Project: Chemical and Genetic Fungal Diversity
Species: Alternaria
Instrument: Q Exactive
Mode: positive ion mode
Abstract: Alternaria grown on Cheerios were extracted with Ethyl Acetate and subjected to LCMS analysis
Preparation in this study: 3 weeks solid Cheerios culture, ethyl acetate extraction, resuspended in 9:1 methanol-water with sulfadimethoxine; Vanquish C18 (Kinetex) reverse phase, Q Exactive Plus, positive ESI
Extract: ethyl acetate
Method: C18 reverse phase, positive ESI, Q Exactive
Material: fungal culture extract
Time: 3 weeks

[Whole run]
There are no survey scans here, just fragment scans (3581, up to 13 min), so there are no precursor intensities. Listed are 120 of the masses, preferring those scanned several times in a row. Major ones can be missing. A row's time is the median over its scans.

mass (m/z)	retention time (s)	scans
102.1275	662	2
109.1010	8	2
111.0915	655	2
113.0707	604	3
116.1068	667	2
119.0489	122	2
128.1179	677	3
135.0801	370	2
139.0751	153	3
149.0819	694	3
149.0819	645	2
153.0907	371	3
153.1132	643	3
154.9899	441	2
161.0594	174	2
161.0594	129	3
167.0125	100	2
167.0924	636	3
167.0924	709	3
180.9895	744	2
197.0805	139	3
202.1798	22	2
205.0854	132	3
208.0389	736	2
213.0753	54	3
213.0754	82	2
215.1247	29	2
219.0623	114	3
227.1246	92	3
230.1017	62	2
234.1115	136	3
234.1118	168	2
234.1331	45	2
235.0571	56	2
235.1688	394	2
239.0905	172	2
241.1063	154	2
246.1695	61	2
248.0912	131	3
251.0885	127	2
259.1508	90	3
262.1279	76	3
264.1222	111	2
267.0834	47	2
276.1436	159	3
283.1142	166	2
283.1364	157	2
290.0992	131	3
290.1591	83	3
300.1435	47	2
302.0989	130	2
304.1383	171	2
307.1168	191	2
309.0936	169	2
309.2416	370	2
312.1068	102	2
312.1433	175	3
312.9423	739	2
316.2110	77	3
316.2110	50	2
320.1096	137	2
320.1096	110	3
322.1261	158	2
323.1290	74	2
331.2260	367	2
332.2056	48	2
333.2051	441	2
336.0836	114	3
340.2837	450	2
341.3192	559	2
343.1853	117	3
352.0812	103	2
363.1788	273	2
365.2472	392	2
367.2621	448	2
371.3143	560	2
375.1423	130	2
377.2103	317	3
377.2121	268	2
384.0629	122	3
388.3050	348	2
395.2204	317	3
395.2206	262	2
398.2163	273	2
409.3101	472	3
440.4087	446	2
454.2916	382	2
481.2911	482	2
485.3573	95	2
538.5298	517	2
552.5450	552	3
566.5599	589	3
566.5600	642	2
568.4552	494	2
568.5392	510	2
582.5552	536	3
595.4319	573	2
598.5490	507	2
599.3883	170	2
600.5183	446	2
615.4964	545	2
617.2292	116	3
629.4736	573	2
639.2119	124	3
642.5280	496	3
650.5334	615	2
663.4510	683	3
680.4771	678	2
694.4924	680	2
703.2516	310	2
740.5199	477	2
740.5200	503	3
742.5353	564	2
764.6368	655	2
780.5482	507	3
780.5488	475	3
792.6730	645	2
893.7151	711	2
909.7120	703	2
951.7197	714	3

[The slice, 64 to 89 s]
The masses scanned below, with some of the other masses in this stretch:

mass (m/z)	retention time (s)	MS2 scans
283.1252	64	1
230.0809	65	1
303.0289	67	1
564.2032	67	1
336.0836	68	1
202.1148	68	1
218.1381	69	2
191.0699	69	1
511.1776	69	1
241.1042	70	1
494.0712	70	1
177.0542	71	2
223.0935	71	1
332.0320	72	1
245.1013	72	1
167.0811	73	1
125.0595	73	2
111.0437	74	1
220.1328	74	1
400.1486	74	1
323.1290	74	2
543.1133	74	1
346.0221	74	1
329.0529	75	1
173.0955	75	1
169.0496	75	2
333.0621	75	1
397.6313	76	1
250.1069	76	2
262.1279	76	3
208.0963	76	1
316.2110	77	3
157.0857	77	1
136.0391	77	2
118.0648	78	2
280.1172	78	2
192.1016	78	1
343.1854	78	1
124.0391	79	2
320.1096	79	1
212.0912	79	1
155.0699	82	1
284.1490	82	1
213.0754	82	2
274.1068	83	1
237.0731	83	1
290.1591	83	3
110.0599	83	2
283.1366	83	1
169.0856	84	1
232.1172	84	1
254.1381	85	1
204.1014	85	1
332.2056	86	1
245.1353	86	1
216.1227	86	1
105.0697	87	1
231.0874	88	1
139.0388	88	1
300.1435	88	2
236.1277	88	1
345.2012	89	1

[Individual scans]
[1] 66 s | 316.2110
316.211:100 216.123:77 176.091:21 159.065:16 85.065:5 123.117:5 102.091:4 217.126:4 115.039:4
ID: Fragments: 216.123 C10H18NO4+, 176.091 C7H14NO4+. [M+H]+ of C16H29NO5; best candidate, uncertain: COC(=O)CCC(=O)OCCN1C(C)(C)CC(O)CC1(C)C.
Structure candidates for C16H29NO5 [M+H]+, most likely first: 0.66 COC(=O)CCC(=O)OCCN1C(C)(C)CC(O)CC1(C)C | 0.06 C=C(CC(=O)OC)OOCCN1C(C)(C)CC(O)CC1(C)C | 0.03 COC(=O)CCC(=O)OCCN1C(C)(C)CCC(O)C1(C)C | 0.25 something else

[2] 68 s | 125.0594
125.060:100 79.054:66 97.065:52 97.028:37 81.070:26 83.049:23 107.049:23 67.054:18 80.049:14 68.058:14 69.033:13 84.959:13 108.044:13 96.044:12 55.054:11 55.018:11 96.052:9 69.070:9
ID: Composition C7H9O2+; not identified further.

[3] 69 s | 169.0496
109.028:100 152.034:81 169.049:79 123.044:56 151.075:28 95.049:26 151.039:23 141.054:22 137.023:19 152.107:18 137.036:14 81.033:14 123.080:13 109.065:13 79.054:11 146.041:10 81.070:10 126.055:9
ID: Losses from the precursor: H2O to 151.039, CH2O2 to 123.044, C2H4O2 to 109.028, C2H2O3 to 95.049. C8H9O4+; most likely C8H8O4 as [M+H]+. No structure assigned.
Structure candidates for C8H8O4 [M+H]+, most likely first: 0.22 Norcantharidin, O=C1OC(=O)C2C3CCC(O3)C12 | 0.04 5,7,9-trioxatricyclo[6.3.0.02,6]undec-10-en-4-one, O=C1CC2C(O1)OC1OC=CC12 | 0.74 something else

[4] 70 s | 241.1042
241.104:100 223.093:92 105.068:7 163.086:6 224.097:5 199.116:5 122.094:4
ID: Losses from the precursor: H2O to 223.093. C10H18NaO5+; most likely C10H18O5 as [M+Na]+. No structure assigned.

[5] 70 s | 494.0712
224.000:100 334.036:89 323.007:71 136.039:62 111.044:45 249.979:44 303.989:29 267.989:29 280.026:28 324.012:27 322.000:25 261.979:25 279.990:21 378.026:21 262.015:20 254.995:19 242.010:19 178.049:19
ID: Likely metal adduct ion.

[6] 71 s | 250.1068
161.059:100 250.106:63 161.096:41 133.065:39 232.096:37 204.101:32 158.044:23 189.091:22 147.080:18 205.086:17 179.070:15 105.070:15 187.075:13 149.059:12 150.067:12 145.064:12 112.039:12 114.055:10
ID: Assigned ions: 232.096 C13H14NO3+, 161.096 C11H13O+, 161.059 C10H9O2+, 133.065 C9H9O+. Composition C13H16NO4+; not identified further.

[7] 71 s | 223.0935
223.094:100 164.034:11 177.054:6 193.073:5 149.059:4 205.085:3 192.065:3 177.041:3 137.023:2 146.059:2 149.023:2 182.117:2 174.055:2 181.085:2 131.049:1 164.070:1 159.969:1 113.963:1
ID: Tentative composition C10H16NaO4+. This ion alone may not settle the call.

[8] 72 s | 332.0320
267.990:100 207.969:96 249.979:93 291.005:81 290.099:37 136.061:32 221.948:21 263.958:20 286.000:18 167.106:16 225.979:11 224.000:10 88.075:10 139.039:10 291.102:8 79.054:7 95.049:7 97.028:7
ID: By mass alone: 139.039 C7H7O3+, 97.028 C5H5O2+, 95.049 C6H7O+, 88.075 C4H10NO+, 79.054 C6H7+. No formula scored well. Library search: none.

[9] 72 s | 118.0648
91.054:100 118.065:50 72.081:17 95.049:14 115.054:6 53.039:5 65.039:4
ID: Composition C8H8N+; not identified further.

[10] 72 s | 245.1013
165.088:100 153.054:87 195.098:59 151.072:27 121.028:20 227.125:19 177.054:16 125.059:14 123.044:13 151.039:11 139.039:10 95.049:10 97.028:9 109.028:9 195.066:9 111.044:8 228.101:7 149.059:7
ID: Assigned product ions: 177.054 C10H9O3+, 153.054 C8H9O3+, 121.028 C7H5O2+. C11H17O6+; most likely C11H16O6 as [M+H]+. No structure assigned. Much of the strong signal is not assigned to this ion.

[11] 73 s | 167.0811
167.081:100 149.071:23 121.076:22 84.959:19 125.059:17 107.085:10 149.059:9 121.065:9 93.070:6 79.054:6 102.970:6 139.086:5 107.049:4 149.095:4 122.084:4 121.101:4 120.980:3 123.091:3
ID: Losses from the precursor: H2O to 149.071, CO to 139.086, CO2 to 123.091, CH2O2 to 121.076. Assigned product ions: 149.071 C8H9N2O+, 121.076 C7H9N2+. C8H11N2O2+; most likely C8H10N2O2 as [M+H]+. No structure assigned.
Structure candidates for C8H10N2O2 [M+H]+, most likely first: 0.10 2-(3,6-dimethylpyrazin-2-yl)acetic acid, Cc1cnc(C)c(CC(=O)O)n1 | 0.90 something else

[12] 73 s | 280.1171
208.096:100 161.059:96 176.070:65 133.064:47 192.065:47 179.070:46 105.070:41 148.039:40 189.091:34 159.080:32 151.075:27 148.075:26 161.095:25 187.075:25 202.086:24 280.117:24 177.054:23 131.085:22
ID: Composition C14H18NO5+; not identified further.

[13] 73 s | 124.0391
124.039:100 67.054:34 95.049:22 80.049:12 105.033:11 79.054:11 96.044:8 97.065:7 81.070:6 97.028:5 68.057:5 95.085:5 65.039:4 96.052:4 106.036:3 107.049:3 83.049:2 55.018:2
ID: Losses from the precursor: HCN to 97.028, CO to 96.044, CO2 to 80.049. Composition C6H6NO2+; not identified further. A better scan would help confirm this.

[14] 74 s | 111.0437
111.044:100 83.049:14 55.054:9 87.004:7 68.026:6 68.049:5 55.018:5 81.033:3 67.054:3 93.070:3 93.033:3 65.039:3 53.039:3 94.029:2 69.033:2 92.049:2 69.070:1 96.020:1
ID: Composition C6H7O2+; not identified further.
Structure candidates for C6H6O2 [M+H]+, most likely first: 0.04 Hydroquinone, Oc1ccc(O)cc1 | 0.04 Catechol, Oc1ccccc1O | 0.03 Resorcinol, Oc1cccc(O)c1 | 0.89 something else

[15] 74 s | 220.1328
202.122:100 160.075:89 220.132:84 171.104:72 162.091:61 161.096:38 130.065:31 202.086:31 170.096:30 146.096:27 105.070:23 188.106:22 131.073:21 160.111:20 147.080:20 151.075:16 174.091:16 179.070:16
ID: Composition C13H18NO2+; not identified further.

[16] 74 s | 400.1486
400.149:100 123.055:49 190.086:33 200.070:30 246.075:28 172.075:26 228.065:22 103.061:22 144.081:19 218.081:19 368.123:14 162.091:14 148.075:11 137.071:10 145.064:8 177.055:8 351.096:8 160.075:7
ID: Losses from the precursor: CH4O to 368.123. By mass alone: 144.081 C10H10N+, 137.071 C7H9N2O+, 123.055 C6H7N2O+. No formula scored well. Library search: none.

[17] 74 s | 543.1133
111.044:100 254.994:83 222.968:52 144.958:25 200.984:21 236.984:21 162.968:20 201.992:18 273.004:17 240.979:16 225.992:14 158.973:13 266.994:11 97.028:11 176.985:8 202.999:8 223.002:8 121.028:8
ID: By mass alone: 111.044 C6H7O2+, 97.028 C5H5O2+. No formula scored well. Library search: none.

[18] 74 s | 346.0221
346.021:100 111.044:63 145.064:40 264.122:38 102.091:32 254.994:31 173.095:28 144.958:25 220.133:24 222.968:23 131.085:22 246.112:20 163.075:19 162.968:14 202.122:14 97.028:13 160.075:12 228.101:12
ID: By mass alone: 131.085 C10H11+, 111.044 C6H7O2+, 102.091 C5H12NO+, 97.028 C5H5O2+. No formula scored well. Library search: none.

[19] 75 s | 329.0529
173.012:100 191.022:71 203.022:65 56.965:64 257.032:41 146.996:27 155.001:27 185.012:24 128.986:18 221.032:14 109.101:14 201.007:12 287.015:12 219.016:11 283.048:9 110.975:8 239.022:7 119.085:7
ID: By mass alone: 119.085 C9H11+, 109.101 C8H13+. No formula scored well. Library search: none.

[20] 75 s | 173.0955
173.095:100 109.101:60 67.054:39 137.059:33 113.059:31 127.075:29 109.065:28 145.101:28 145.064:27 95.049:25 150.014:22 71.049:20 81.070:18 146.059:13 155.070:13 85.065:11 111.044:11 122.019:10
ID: Losses from the precursor: CO to 145.101, C2H4 to 145.064, C6H6 to 95.049. By mass alone: 145.101 C11H13+, 109.101 C8H13+, 95.049 C6H7O+, 71.049 C4H7O+, 67.054 C5H7+. No formula scored well. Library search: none.

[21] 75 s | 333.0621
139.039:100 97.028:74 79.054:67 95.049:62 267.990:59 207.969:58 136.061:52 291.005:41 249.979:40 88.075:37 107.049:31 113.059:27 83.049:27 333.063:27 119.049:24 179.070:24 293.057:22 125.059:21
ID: By mass alone: 139.039 C7H7O3+, 136.061 C5H6N5+, 97.028 C5H5O2+, 95.049 C6H7O+, 79.054 C6H7+. Often a marker: 136.061 (protonated adenine); isomers are possible. No formula scored well. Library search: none.

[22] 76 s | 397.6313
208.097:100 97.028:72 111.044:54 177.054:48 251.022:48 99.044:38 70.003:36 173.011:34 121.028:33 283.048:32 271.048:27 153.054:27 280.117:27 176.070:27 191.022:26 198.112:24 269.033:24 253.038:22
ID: By mass alone: 153.054 C8H9O3+, 111.044 C6H7O2+, 99.044 C5H7O2+, 97.028 C5H5O2+. No formula scored well. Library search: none.

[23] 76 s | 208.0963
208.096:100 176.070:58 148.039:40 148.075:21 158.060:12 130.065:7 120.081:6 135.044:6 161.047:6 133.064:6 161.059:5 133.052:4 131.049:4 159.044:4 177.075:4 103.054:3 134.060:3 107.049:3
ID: Fragments: 176.070 C10H10NO2+, 148.039 C8H6NO2+. Composition C11H14NO3+; not identified further.

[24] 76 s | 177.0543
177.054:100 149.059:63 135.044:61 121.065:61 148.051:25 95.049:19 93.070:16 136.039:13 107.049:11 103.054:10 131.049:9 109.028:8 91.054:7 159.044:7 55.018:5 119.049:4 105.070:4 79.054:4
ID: Composition C10H9O3+; not identified further. Possibly formed in the source.

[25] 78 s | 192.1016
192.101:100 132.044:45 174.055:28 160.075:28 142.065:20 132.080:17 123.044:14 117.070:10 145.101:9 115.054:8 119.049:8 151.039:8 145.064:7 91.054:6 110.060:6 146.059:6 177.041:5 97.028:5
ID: Composition C11H14NO2+; not identified further.

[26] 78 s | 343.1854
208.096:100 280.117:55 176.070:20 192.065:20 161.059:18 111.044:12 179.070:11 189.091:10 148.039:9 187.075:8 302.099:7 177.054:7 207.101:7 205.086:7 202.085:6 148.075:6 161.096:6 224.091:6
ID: C16H27N2O6+; most likely C16H23NO6 as [M+NH4]+. No structure assigned.

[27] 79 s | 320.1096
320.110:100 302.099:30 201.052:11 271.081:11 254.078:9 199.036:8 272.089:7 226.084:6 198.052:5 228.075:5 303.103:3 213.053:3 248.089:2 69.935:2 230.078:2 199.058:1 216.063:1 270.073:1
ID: Losses from the precursor: H2O to 302.099. Fragments: 302.099 C14H17NNaO5+, 201.052 C10H10NaO3+, 199.036 C10H8NaO3+. C14H19NNaO6+; most likely C14H19NO6 as [M+Na]+. No structure assigned.
Structure candidates for C14H19NO6 [M+Na]+, most likely first: 0.19 CC=CC1C=CC(=O)C(O)C12C(=O)N(OC)C(C)(O)C2O | 0.81 something else

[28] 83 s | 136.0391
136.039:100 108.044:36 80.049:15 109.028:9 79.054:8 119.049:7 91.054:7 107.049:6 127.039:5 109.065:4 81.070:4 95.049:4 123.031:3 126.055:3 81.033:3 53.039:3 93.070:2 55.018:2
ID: Composition C7H6NO2+; not identified further.

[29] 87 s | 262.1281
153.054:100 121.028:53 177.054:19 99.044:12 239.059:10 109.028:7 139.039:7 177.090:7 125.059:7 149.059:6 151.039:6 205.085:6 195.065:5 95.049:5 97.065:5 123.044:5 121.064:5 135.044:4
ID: Assigned ions: 153.054 C8H9O3+, 121.028 C7H5O2+. C11H20NO6+; most likely C11H16O6 as [M+NH4]+. No structure assigned.

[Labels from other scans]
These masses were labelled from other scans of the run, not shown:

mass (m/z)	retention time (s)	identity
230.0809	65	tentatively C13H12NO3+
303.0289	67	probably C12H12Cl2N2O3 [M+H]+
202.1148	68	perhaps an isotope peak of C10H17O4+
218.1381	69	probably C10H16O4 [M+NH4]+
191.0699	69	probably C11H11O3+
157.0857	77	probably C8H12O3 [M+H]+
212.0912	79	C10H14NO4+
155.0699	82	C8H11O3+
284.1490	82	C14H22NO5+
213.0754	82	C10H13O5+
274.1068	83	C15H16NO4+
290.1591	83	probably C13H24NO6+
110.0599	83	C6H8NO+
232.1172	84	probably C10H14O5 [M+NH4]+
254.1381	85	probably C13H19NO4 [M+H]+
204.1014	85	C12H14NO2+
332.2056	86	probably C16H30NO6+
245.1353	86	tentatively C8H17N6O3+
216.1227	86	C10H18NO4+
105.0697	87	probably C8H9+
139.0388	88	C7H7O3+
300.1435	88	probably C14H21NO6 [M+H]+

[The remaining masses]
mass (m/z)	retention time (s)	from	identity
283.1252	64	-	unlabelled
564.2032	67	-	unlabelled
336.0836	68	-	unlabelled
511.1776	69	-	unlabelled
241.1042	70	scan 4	probably C10H18O5 [M+Na]+
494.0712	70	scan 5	probably a metal adduct ion
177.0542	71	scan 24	C10H9O3+
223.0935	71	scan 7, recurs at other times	tentatively C10H16NaO4+ (perhaps background, or a peak's tail)
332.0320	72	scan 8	unlabelled
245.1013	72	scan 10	probably C11H16O6 [M+H]+ (the spectrum may be mixed)
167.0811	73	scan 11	probably C8H10N2O2 [M+H]+
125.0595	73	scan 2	C7H9O2+
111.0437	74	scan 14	C6H7O2+
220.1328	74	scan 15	C13H18NO2+
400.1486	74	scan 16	unlabelled
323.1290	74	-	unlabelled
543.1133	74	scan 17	unlabelled
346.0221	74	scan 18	unlabelled
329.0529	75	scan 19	unlabelled
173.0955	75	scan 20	unlabelled
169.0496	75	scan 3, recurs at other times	probably C8H8O4 [M+H]+ (perhaps background, or a peak's tail)
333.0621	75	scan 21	unlabelled
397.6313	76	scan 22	unlabelled
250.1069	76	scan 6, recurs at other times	C13H16NO4+ (perhaps background, or a peak's tail)
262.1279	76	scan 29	probably C11H16O6 [M+NH4]+
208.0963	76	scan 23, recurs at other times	C11H14NO3+ (perhaps background, or a peak's tail)
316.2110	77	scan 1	tentatively COC(=O)CCC(=O)OCCN1C(C)(C)CC(O)CC1(C)C, C16H29NO5 [M+H]+, usually a lab contaminant
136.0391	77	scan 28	C7H6NO2+
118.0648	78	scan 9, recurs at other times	C8H8N+ (perhaps background, or a peak's tail)
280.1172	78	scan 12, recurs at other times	C14H18NO5+ (perhaps background, or a peak's tail)
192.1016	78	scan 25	C11H14NO2+
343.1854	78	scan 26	probably C16H23NO6 [M+NH4]+
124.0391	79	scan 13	probably C6H6NO2+
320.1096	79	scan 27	probably C14H19NO6 [M+Na]+
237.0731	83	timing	probably [M+Na]+ of the molecule that gives 232.1172 (C10H14O5)
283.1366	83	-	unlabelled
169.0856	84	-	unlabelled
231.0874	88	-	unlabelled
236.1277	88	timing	probably [M+H-H2O]+ of the molecule that gives 254.1381 (C13H19NO4)
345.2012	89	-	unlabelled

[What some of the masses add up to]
- At 84 s, 2 masses probably come from one molecule, C10H14O5: 232.1172 [M+NH4]+ and 237.0731 [M+Na]+.
- At 85 s, 2 masses probably come from one molecule, C13H19NO4: 254.1381 [M+H]+ and 236.1277 [M+H-H2O]+.